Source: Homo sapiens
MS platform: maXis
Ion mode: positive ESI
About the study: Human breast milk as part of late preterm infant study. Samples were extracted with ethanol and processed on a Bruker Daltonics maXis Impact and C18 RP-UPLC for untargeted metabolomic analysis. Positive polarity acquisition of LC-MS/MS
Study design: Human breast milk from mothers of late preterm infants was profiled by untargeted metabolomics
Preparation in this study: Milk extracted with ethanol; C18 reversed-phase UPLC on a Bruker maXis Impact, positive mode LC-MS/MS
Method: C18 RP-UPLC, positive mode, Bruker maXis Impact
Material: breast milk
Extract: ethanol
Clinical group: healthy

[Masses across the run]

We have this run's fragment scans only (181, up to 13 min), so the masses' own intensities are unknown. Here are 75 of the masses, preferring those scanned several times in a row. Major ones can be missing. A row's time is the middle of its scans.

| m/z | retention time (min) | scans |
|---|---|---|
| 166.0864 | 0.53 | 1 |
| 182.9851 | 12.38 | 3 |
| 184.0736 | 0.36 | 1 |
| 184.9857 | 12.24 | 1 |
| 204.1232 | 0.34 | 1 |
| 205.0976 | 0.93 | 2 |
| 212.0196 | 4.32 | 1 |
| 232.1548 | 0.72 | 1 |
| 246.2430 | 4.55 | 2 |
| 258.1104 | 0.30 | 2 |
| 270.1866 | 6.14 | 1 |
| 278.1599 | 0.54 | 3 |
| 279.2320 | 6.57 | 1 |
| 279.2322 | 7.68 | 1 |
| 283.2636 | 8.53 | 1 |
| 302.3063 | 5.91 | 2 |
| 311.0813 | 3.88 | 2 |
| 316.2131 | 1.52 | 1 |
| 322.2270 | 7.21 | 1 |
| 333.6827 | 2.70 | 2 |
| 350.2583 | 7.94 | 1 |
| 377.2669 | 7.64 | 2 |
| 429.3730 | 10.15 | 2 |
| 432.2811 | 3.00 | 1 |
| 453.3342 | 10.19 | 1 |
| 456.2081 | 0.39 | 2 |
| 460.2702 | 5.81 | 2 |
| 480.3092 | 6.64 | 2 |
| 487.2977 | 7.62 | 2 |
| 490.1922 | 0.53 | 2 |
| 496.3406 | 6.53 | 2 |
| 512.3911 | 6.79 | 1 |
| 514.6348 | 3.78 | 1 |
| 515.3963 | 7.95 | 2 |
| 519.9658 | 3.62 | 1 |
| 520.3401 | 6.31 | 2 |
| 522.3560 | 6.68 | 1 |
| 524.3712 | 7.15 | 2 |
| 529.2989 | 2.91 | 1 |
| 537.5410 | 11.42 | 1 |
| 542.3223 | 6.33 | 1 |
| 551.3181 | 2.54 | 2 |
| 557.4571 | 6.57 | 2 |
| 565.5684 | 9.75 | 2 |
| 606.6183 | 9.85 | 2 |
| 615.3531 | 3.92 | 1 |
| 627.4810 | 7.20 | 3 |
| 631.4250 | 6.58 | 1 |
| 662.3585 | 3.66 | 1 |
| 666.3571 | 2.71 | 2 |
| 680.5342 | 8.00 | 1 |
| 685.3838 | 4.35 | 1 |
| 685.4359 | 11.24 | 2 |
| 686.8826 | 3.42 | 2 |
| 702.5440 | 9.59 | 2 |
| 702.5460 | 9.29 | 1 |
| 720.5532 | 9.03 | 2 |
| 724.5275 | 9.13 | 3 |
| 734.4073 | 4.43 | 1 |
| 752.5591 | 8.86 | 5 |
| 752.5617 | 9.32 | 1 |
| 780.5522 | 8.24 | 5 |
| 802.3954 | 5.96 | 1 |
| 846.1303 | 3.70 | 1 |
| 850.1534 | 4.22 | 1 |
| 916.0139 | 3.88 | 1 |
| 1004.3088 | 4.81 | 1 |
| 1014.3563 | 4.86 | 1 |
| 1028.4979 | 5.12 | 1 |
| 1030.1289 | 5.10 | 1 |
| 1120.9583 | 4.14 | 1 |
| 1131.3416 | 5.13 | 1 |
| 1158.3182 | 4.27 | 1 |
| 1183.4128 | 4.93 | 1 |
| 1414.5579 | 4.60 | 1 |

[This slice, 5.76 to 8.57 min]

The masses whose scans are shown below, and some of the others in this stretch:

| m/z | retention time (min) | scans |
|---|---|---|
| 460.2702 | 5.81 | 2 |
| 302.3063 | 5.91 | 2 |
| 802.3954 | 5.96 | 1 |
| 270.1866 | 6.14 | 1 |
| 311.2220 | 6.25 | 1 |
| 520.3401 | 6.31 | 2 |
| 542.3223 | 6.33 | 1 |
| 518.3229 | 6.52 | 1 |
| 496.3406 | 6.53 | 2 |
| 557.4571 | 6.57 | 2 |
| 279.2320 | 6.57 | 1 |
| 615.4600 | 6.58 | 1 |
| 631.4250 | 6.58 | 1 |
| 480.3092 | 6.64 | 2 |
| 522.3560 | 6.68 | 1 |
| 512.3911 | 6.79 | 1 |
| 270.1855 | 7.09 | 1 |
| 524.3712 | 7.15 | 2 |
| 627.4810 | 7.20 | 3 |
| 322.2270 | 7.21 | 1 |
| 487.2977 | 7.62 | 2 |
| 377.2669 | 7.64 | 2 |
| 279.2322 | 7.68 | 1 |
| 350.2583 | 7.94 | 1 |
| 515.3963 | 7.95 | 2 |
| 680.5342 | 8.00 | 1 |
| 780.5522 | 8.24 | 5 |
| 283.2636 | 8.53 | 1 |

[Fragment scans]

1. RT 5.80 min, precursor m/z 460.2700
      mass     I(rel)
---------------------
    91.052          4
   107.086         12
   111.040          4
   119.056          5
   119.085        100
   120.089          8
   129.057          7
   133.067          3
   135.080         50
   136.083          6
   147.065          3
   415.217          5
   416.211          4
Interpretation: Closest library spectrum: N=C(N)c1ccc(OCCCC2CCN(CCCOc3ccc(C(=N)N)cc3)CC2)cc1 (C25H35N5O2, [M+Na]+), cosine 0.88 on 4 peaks; too weak to name it. Fragments with one fitting formula: 119.085 C9H11+.

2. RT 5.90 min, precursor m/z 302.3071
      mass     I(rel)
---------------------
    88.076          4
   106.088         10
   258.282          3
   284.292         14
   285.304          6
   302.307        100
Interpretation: Ion formula C18H40NO2+; adduct and structure open. This scan alone may not settle the call.

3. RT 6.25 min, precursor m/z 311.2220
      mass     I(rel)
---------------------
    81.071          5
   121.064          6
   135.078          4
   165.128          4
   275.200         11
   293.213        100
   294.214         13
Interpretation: Ion formula C18H31O4+; adduct and structure open. This scan alone may not settle the call.

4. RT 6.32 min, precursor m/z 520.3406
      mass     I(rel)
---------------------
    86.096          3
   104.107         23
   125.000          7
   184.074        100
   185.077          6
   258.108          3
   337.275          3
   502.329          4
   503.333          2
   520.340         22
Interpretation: Lipid: LPC 18:2 (C26H50NO7P, [M+H]+).
Annotated peaks: 520.340 = precursor; 502.329 = C26H49NO6P+ loss of H2O; 184.074 = C5H15NO4P+; 125.000 = C2H6O4P+; 104.107 = C5H14NO+

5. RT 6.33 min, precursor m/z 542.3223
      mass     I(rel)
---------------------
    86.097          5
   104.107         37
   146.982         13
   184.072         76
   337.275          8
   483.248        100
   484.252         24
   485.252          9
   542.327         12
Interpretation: Appears at about the same time as scan 4, and together they fit one molecule, C26H50NO7P, as [M+H]+ there and [M+Na]+ here. Probably LPC 18:2, C26H50NO7P, as [M+Na]+.
Annotated peaks: 542.327 = precursor; 483.248 = C23H41NaO7P+ loss of C3H9N; 337.275 = C21H37O3+; 146.982 = C2H5NaO4P+; 104.107 = C5H14NO+; 86.097 = C5H12N+

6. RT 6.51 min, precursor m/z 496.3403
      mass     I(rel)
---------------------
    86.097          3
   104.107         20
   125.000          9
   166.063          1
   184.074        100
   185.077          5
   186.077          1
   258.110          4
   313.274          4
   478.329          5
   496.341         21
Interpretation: lysophosphatidylcholine; LPC 16:0; C24H50NO7P; [M+H]+.
Annotated peaks: 496.341 = precursor; 478.329 = C24H49NO6P+ loss of H2O; 313.274 = C19H37O3+ loss of C5H14NO4P; 184.074 = C5H15NO4P+; 125.000 = C2H6O4P+; 104.107 = C5H14NO+

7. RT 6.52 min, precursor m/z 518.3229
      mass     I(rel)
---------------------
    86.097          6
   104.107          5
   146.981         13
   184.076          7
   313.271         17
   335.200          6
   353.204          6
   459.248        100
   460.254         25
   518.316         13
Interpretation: Elutes with scan 6, and together they fit one molecule, C24H50NO7P, as [M+H]+ there and [M+Na]+ here. A weak lead: LPC 16:0, C24H50NO7P, [M+Na]+.
Annotated peaks: 518.316 = precursor; 459.248 = C21H41NaO7P+ loss of C3H9N; 335.200 = C16H32O5P+ loss of C8H18NNaO2; 184.076 = C12H10NO+; 146.981 = C2H5NaO4P+; 104.107 = C5H14NO+; 86.097 = C5H12N+

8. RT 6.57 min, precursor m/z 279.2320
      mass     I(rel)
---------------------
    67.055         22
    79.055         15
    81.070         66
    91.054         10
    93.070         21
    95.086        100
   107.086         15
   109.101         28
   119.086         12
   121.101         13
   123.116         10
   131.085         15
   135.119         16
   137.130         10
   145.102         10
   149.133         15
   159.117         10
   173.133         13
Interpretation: Probably FA 18:3, C18H30O2, as [M+H]+.
Annotated peaks: 149.133 = C11H17+ loss of C7H14O2; 131.085 = C10H11+; 121.101 = C9H13+ loss of C9H18O2; 119.086 = C9H11+ loss of C9H20O2; 109.101 = C8H13+ loss of C10H18O2; 107.086 = C8H11+ loss of C10H20O2; 95.086 = C7H11+ loss of C11H20O2; 93.070 = C7H9+ loss of C11H22O2; 91.054 = C7H7+ loss of C11H24O2; 81.070 = C6H9+ loss of C12H22O2; 79.055 = C6H7+; 67.055 = C5H7+

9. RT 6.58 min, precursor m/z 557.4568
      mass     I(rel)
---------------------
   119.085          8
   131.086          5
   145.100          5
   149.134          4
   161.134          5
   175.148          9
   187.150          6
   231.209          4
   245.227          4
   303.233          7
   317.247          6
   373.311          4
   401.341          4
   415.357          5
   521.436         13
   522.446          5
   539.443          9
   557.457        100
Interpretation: Comes out with scan 8, and the two masses fit one molecule, C18H30O2, as [M+H]+ there and [2M+H]+ here. That would make the ion C36H61O4+.
Annotated peaks: 557.457 = precursor; 521.436 = C36H57O2+ loss of 2 H2O; 415.357 = C28H47O2+ loss of C8H14O2; 401.341 = C27H45O2+ loss of C9H16O2; 373.311 = C25H41O2+ loss of C11H20O2; 317.247 = C21H33O2+; 303.233 = C20H31O2+; 245.227 = C18H29+; 175.148 = C13H19+; 145.100 = C11H13+; 131.086 = C10H11+; 119.085 = C9H11+

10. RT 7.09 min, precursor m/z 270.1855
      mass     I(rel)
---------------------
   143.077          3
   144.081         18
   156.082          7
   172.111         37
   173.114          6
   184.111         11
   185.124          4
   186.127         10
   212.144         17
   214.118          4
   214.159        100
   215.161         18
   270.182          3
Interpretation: Ion C18H24NO+, likely [M+H]+ of C18H23NO; structure open.
Annotated peaks: 270.182 = precursor; 214.159 = C15H20N+ loss of C3H4O; 212.144 = C15H18N+ loss of C3H6O; 186.127 = C13H16N+ loss of C5H8O; 184.111 = C13H14N+ loss of C5H10O; 156.082 = C11H10N+ loss of C7H14O; 144.081 = C10H10N+ loss of C8H14O

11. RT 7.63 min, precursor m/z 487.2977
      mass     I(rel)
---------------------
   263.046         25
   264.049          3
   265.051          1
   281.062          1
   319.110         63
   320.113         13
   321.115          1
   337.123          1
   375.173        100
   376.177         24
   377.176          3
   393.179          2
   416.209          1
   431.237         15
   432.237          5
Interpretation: Tentatively CC(C)(C)c1cc2c(c(C(C)(C)C)c1)OP(=O)(O)Oc1c(cc(C(C)(C)C)cc1C(C)(C)C)C2 (C29H43O4P, [M+H]+). Class: Organic phosphoric acids and derivatives.
Chance of each structure for C29H43O4P [M+H]+: CC(C)(C)c1cc2c(c(C(C)(C)C)c1)OP(=O)(O)Oc1c(cc(C(C)(C)C)cc1C(C)(C)C)C2, p=53%; CC(C)(C)c1ccc2c(C(C)(C)C)c1Cc1c(C(C)(C)C)ccc(c1C(C)(C)C)OP(=O)(O)O2, p=4%; COP1(=O)Oc2c(cc(C(C)(C)C)cc2C(C)(C)C)-c2cc(C(C)(C)C)cc(C(C)(C)C)c2O1, p=4%; CC(C)(C)c1cc2c(c(C(C)(C)C)c1)Cc1c(cc(C(C)(C)C)cc1C(C)(C)C)OP(=O)(O)O2, p=4%; none of these, p=35%
Annotated peaks: 375.173 = C21H28O4P+ loss of C8H16; 319.110 = C17H20O4P+ loss of C12H24; 263.046 = C13H12O4P+

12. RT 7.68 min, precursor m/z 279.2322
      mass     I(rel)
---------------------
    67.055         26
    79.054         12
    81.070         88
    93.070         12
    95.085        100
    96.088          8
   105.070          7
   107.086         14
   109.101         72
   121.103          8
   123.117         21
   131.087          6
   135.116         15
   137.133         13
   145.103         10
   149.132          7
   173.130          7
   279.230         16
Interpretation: Probably FA 18:3, C18H30O2, as [M+H]+.
Annotated peaks: 279.230 = precursor; 149.132 = C11H17+ loss of C7H14O2; 137.133 = C10H17+ loss of C8H14O2; 135.116 = C10H15+ loss of C8H16O2; 131.087 = C10H11+; 123.117 = C9H15+ loss of C9H16O2; 109.101 = C8H13+ loss of C10H18O2; 107.086 = C8H11+ loss of C10H20O2; 105.070 = C8H9+ loss of C10H22O2; 95.085 = C7H11+ loss of C11H20O2; 93.070 = C7H9+ loss of C11H22O2; 81.070 = C6H9+ loss of C12H22O2; 79.054 = C6H7+

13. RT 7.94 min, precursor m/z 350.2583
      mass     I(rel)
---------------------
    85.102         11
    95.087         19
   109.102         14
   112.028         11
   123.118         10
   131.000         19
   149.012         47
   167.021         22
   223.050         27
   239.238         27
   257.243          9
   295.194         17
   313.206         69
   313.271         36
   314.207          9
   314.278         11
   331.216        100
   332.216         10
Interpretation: Fragments with one fitting formula: 85.102 C6H13+.

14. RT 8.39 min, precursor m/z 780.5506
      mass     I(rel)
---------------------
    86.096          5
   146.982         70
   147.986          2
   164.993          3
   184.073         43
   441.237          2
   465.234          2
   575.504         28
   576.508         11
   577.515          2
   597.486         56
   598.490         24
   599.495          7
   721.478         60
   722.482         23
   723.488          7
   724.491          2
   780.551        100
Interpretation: A weak lead: PC 34:2, C42H80NO8P, [M+Na]+.
Annotated peaks: 780.551 = precursor; 721.478 = C39H71NaO8P+ loss of C3H9N; 575.504 = C37H67O4+; 164.993 = C2H7NaO5P+; 146.982 = C2H5NaO4P+; 86.096 = C5H12N+

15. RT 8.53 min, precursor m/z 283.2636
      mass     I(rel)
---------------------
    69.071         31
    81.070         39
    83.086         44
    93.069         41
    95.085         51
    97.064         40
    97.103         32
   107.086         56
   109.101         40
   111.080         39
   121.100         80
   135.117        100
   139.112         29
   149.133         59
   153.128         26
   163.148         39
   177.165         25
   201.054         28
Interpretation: Ion C18H35O2+, likely [M+H]+ of C18H34O2; structure open.
Annotated peaks: 153.128 = C10H17O+ loss of C8H18O; 149.133 = C11H17+; 139.112 = C9H15O+ loss of C9H20O; 135.117 = C10H15+; 111.080 = C7H11O+ loss of C11H24O; 109.101 = C8H13+ loss of C10H22O2; 107.086 = C8H11+; 97.064 = C6H9O+ loss of C12H26O; 95.085 = C7H11+ loss of C11H24O2; 83.086 = C6H11+; 81.070 = C6H9+

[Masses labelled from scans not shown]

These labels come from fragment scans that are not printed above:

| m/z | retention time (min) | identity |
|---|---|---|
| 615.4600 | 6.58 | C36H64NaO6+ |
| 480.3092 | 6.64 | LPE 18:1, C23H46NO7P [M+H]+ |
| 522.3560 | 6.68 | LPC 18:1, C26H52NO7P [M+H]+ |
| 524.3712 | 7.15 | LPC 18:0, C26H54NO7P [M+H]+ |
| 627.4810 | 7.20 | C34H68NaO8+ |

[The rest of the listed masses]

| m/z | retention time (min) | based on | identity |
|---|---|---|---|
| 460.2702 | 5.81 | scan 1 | unknown |
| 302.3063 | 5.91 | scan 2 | probably C18H40NO2+ |
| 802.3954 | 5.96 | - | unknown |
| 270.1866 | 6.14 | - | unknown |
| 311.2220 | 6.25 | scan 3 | probably C18H31O4+ |
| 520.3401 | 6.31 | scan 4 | LPC 18:2, C26H50NO7P [M+H]+ |
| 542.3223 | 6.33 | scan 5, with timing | probably [M+Na]+ of the molecule that gives 520.3401 (LPC 18:2) |
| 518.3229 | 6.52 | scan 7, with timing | probably [M+Na]+ of the molecule that gives 496.3406 (LPC 16:0) |
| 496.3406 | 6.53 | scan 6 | LPC 16:0, C24H50NO7P [M+H]+ |
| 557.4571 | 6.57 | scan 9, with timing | probably [2M+H]+ of the molecule that gives 279.2320 (likely FA 18:3) |
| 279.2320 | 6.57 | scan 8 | likely FA 18:3, C18H30O2 [M+H]+ |
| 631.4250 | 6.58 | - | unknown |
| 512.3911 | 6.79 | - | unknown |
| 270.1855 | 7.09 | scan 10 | probably C18H23NO [M+H]+ |
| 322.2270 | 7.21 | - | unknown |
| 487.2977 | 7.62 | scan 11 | tentatively CC(C)(C)c1cc2c(c(C(C)(C)C)c1)OP(=O)(O)Oc1c(cc(C(C)(C)C)cc1C(C)(C)C)C2, C29H43O4P [M+H]+, usually a lab contaminant |
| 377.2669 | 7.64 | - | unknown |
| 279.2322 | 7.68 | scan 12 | likely FA 18:3, C18H30O2 [M+H]+ |
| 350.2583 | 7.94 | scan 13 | unknown |
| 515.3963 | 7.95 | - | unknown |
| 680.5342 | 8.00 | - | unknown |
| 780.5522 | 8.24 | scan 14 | tentatively PC 34:2, C42H80NO8P [M+Na]+ |
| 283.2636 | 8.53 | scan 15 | probably C18H34O2 [M+H]+ |

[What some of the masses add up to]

- At 6.31 min, 2 masses probably come from one molecule, LPC 18:2 (C26H50NO7P): 520.3401 [M+H]+ and 542.3223 [M+Na]+.
- At 6.53 min, 2 masses probably come from one molecule, LPC 16:0 (C24H50NO7P): 496.3406 [M+H]+ and 518.3229 [M+Na]+.
- At 6.57 min, 2 masses probably come from one molecule, likely FA 18:3 (C18H30O2): 279.2320 [M+H]+ and 557.4571 [2M+H]+.